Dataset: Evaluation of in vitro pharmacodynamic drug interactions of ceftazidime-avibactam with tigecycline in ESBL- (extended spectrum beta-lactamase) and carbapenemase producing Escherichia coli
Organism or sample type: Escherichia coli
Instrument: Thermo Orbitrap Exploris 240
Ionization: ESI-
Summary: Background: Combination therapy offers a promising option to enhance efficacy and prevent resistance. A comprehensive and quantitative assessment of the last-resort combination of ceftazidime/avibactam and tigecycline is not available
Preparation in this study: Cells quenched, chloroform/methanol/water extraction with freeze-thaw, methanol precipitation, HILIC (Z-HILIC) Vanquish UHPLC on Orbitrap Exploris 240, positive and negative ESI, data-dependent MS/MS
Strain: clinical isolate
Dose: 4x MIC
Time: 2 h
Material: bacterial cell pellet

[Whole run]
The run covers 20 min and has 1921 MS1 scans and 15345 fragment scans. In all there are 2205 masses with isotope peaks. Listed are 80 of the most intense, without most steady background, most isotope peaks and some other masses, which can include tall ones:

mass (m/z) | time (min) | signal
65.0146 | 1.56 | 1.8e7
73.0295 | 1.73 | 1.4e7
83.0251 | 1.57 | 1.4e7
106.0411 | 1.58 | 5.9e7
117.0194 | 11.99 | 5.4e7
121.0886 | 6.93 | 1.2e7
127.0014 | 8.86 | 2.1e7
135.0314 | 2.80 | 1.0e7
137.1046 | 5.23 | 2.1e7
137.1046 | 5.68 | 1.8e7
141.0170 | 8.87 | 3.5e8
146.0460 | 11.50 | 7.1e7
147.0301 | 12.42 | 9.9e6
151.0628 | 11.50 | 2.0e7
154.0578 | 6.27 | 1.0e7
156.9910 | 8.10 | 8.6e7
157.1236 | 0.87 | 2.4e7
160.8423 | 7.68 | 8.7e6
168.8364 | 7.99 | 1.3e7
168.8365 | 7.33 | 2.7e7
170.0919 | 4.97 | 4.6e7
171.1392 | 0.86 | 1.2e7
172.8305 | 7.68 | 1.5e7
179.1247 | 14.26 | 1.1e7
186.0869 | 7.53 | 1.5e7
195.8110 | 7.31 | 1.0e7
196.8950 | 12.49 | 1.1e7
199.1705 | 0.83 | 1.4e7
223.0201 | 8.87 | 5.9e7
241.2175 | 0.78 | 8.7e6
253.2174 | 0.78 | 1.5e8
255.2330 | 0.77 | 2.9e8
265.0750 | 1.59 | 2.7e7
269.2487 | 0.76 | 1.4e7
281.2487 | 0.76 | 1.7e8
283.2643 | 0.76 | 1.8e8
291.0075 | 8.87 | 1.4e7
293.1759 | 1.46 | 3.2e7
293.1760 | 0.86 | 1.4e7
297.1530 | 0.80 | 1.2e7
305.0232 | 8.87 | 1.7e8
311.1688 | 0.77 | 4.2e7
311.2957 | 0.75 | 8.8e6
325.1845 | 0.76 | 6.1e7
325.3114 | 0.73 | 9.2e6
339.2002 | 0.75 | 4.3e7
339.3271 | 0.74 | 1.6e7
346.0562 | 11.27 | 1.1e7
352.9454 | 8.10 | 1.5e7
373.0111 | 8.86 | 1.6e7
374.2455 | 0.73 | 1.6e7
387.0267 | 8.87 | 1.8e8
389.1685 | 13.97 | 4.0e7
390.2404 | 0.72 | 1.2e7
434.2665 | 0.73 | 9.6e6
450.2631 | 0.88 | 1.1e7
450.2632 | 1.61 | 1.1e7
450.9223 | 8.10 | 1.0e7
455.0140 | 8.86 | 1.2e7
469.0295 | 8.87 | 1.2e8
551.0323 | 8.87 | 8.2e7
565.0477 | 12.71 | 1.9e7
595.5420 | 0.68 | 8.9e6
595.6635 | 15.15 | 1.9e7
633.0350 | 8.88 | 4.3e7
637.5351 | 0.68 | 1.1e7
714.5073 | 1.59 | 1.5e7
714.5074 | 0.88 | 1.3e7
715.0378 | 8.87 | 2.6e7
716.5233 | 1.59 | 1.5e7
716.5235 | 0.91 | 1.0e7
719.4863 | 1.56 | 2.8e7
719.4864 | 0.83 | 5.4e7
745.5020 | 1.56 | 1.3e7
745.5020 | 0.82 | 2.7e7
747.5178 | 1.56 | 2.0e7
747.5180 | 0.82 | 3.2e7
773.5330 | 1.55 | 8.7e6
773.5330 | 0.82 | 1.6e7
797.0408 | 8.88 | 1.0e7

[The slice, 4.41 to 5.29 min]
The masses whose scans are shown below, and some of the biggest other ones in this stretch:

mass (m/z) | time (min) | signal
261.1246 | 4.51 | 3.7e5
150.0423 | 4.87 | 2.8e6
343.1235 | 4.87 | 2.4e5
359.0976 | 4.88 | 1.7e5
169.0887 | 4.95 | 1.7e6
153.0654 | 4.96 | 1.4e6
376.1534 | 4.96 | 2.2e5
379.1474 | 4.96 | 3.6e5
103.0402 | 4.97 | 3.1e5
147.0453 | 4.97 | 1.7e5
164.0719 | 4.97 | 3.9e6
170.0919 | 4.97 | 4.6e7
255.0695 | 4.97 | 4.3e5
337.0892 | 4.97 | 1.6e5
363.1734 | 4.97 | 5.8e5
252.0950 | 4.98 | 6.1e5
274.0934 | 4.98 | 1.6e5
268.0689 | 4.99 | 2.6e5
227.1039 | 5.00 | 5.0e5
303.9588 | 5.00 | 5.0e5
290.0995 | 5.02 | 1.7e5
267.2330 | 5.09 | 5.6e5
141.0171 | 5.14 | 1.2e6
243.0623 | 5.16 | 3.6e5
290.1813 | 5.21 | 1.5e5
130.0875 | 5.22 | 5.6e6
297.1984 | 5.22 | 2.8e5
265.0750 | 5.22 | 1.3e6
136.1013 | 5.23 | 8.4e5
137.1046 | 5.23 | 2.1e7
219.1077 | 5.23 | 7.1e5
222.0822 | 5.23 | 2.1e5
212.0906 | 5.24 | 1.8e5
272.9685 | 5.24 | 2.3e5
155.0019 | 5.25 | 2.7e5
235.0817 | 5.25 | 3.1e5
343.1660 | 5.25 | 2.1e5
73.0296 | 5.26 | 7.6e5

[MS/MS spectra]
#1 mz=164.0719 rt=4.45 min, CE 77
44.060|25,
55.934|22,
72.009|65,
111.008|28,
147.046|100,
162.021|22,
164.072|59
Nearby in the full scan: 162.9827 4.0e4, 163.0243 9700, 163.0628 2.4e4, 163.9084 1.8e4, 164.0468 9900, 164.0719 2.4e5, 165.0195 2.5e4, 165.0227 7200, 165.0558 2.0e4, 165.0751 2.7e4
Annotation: Tentatively Phenylalanine, NC(Cc1ccccc1)C(=O)O (C9H11NO2, [M-H]-).
Assigned peaks:
- 72.009: C2H2NO2- (C7H8 lost)
- 147.046: C9H7O2- (NH3 lost)
- 164.072: precursor
Structure candidates for C9H11NO2 [M-H]-, most likely first:
- Phenylalanine, NC(Cc1ccccc1)C(=O)O, p=0.61
- not listed, p=0.39

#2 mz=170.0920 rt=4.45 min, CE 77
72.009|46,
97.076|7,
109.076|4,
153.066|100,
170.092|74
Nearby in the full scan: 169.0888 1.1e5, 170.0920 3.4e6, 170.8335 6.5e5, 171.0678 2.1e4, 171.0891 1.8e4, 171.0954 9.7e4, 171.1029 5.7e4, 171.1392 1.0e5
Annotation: Mass differences fit NH3 to 153.066.

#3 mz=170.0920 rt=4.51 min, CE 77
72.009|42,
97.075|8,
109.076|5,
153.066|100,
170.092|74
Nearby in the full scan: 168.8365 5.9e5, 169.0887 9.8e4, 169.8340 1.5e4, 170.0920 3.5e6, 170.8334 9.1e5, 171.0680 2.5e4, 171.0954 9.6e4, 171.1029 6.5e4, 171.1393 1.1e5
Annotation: Mass differences fit NH3 to 153.066.

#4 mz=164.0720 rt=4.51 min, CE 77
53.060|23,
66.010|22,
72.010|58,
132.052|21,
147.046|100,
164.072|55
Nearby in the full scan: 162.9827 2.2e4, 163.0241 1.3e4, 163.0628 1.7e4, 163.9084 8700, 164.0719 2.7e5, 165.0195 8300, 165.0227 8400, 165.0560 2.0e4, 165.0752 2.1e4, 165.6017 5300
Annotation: [M-H]- of C9H11NO2; a weak lead is Phenylalanine, NC(Cc1ccccc1)C(=O)O or something close to it.
Assigned peaks:
- 72.010: C2H2NO2- (C7H8 lost)
- 147.046: C9H7O2- (NH3 lost)
- 164.072: precursor
Structure candidates for C9H11NO2 [M-H]-, most likely first:
- Phenylalanine, NC(Cc1ccccc1)C(=O)O, p=0.48
- not listed, p=0.52

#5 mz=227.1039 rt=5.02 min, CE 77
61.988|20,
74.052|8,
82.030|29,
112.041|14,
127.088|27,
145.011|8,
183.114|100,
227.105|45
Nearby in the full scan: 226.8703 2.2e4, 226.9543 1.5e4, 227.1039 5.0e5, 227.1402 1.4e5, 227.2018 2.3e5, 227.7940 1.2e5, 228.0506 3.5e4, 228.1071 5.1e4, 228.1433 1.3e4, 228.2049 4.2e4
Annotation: Composition C10H15N2O4-; not identified further. Class: Carboxylic acids and derivatives.
Assigned peaks:
- 82.030: C4H4NO- (C6H11NO3 lost)
- 112.041: C5H6NO2- (C5H9NO2 lost)
- 127.088: C6H11N2O- (C4H4O3 lost)
- 183.114: C9H15N2O2- (CO2 lost)
- 227.105: precursor

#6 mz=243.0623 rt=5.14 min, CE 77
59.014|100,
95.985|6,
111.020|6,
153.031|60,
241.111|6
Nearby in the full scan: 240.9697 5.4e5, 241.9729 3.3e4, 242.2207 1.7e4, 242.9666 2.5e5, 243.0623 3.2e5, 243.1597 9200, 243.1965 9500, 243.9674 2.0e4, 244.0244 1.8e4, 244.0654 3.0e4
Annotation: Likely formula C9H12N2O6 ([M-H]-, ion C9H11N2O6-).
Assigned peaks:
- 59.014: C2H3O2- (C7H8N2O4 lost)
- 111.020: C4H3N2O2- (C5H8O4 lost)
- 153.031: C6H5N2O3- (C3H6O3 lost)
Structure candidates for C9H12N2O6 [M-H]-, most likely first:
- Pseudouridine, O=c1[nH]cc(C2OC(CO)C(O)C2O)c(=O)[nH]1, p=0.16
- 5-(3,4,5-trihydroxyoxan-2-yl)-1H-pyrimidine-2,4-dione, O=c1[nH]cc(C2OCC(O)C(O)C2O)c(=O)[nH]1, p=0.13
- O=C1C=NN(C2OC(CO)C(O)C2O)C(=O)C1, p=0.05
- 1-(3,4,5-trihydroxyoxan-2-yl)pyrimidine-2,4-dione, O=c1ccn(C2OCC(O)C(O)C2O)c(=O)[nH]1, p=0.04
- not listed, p=0.62

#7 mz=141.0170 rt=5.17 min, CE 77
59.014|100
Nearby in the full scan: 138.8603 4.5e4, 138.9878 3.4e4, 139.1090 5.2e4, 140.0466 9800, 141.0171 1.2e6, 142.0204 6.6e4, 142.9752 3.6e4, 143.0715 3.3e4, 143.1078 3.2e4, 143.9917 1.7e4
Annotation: Best ion formula, uncertain: C4H6NaO4-. Another ion of the same compound would help confirm this.
Assigned peaks:
- 59.014: C2H3O2- (C2H3NaO2 lost)

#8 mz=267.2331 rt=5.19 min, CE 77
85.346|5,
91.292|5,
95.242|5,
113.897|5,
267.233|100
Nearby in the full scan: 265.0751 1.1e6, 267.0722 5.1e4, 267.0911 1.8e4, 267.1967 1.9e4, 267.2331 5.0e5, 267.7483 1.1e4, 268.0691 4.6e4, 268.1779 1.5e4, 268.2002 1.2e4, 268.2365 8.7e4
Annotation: Best ion formula, uncertain: C17H31O2-. A better scan would help confirm this.

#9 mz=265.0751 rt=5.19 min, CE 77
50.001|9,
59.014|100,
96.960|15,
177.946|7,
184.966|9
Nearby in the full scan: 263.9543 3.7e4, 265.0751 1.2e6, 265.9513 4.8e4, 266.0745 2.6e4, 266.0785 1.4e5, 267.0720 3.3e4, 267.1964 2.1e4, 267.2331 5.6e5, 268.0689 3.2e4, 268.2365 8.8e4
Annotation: Best ion formula, uncertain: C10H17O6S-.
Assigned peaks:
- 59.014: C2H3O2-
- 96.960: HO4S- (C10H16O2 lost)

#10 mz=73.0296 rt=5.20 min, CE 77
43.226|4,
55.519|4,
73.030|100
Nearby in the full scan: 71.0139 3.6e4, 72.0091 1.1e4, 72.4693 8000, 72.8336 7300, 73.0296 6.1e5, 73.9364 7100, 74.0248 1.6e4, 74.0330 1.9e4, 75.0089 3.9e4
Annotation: Best ion formula, uncertain: C3H5O2-. A better scan would help confirm this.

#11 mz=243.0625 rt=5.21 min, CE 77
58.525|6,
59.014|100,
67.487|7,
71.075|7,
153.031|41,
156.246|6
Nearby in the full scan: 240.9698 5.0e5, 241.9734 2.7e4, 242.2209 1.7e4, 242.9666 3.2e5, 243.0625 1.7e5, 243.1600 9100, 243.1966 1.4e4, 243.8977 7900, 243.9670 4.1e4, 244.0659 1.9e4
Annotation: Likely formula C9H12N2O6 ([M-H]-, ion C9H11N2O6-). The spectrum may be mixed.
Assigned peaks:
- 59.014: C2H3O2- (C7H8N2O4 lost)
- 153.031: C6H5N2O3- (C3H6O3 lost)
Structure candidates for C9H12N2O6 [M-H]-, most likely first:
- Pseudouridine, O=c1[nH]cc(C2OC(CO)C(O)C2O)c(=O)[nH]1, p=0.11
- 5-(3,4,5-trihydroxyoxan-2-yl)-1H-pyrimidine-2,4-dione, O=c1[nH]cc(C2OCC(O)C(O)C2O)c(=O)[nH]1, p=0.06
- not listed, p=0.83

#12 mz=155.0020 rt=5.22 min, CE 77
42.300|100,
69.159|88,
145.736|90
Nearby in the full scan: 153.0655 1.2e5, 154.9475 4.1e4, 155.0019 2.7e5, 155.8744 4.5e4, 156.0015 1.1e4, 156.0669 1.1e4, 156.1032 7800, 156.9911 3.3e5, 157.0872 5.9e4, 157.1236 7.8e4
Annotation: Best ion formula, uncertain: C3H7O5S-. Another ion of the same compound would help confirm this. Much of the strong signal is not assigned to this ion.

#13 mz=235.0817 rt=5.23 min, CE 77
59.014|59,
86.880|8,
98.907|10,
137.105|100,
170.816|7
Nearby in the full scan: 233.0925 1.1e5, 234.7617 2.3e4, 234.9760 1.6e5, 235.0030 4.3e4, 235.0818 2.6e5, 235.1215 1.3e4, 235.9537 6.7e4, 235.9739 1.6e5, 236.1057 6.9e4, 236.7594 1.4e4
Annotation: Mass differences fit H3PO4 to 137.105.

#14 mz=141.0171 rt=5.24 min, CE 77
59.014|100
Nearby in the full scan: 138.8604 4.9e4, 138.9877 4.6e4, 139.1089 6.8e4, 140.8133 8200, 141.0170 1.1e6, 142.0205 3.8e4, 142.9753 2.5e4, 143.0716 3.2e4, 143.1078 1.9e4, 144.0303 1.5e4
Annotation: Best ion formula, uncertain: C4H6NaO4-. Another ion of the same compound would help confirm this.
Assigned peaks:
- 59.014: C2H3O2- (C2H3NaO2 lost)

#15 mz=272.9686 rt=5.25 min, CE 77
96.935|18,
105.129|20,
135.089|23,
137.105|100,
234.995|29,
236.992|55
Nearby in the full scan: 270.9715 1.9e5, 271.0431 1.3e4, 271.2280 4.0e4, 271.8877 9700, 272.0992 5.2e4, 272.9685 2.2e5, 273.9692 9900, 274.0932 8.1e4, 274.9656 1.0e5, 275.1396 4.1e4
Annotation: Mass differences fit HCl to 236.992, C6H8O6 to 96.935.

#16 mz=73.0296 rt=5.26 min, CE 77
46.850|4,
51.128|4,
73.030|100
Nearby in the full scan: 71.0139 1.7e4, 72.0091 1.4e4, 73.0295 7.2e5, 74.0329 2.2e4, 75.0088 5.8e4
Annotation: Composition C3H5O2-; not identified further. A better scan would help confirm this.

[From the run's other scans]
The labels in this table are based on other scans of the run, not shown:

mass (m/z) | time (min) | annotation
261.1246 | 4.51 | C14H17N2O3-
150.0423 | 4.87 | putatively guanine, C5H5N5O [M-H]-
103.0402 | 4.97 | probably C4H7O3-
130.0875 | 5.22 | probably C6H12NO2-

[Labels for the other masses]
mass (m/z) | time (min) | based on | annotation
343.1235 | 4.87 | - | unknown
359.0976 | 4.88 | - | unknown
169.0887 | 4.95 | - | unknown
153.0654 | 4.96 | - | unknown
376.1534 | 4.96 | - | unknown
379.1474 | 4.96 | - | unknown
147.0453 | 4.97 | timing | probably an in-source fragment of the molecule that gives 164.0719 (tentatively Phenylalanine)
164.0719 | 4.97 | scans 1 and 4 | tentatively Phenylalanine, C9H11NO2 [M-H]-
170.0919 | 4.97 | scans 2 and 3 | unknown
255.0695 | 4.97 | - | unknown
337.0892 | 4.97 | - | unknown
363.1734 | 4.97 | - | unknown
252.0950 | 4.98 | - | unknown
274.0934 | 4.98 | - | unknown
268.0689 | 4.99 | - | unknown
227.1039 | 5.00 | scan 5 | C10H15N2O4-
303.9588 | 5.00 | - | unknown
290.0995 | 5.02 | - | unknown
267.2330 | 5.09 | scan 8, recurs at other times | tentatively C17H31O2- (perhaps background, or a peak's tail)
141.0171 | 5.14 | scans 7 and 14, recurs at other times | tentatively C4H6NaO4- (perhaps background, or a peak's tail)
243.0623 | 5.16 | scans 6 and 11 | probably C9H12N2O6 [M-H]-
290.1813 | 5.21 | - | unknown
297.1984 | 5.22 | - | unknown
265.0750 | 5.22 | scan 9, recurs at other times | tentatively C10H17O6S- (perhaps background, or a peak's tail)
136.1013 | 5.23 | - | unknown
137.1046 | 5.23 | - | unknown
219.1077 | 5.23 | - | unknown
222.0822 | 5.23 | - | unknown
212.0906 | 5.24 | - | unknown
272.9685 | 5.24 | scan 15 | unknown
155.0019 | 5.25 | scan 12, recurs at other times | tentatively C3H7O5S- (the spectrum may be mixed) (perhaps background, or a peak's tail)
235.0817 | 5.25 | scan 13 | unknown
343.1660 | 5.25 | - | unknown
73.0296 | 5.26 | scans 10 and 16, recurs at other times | tentatively C3H5O2- (perhaps background, or a peak's tail)

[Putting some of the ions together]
- At 4.97 min, 2 masses probably come from one molecule, tentatively Phenylalanine (C9H11NO2): 164.0719 [M-H]- and 147.0453 fragment.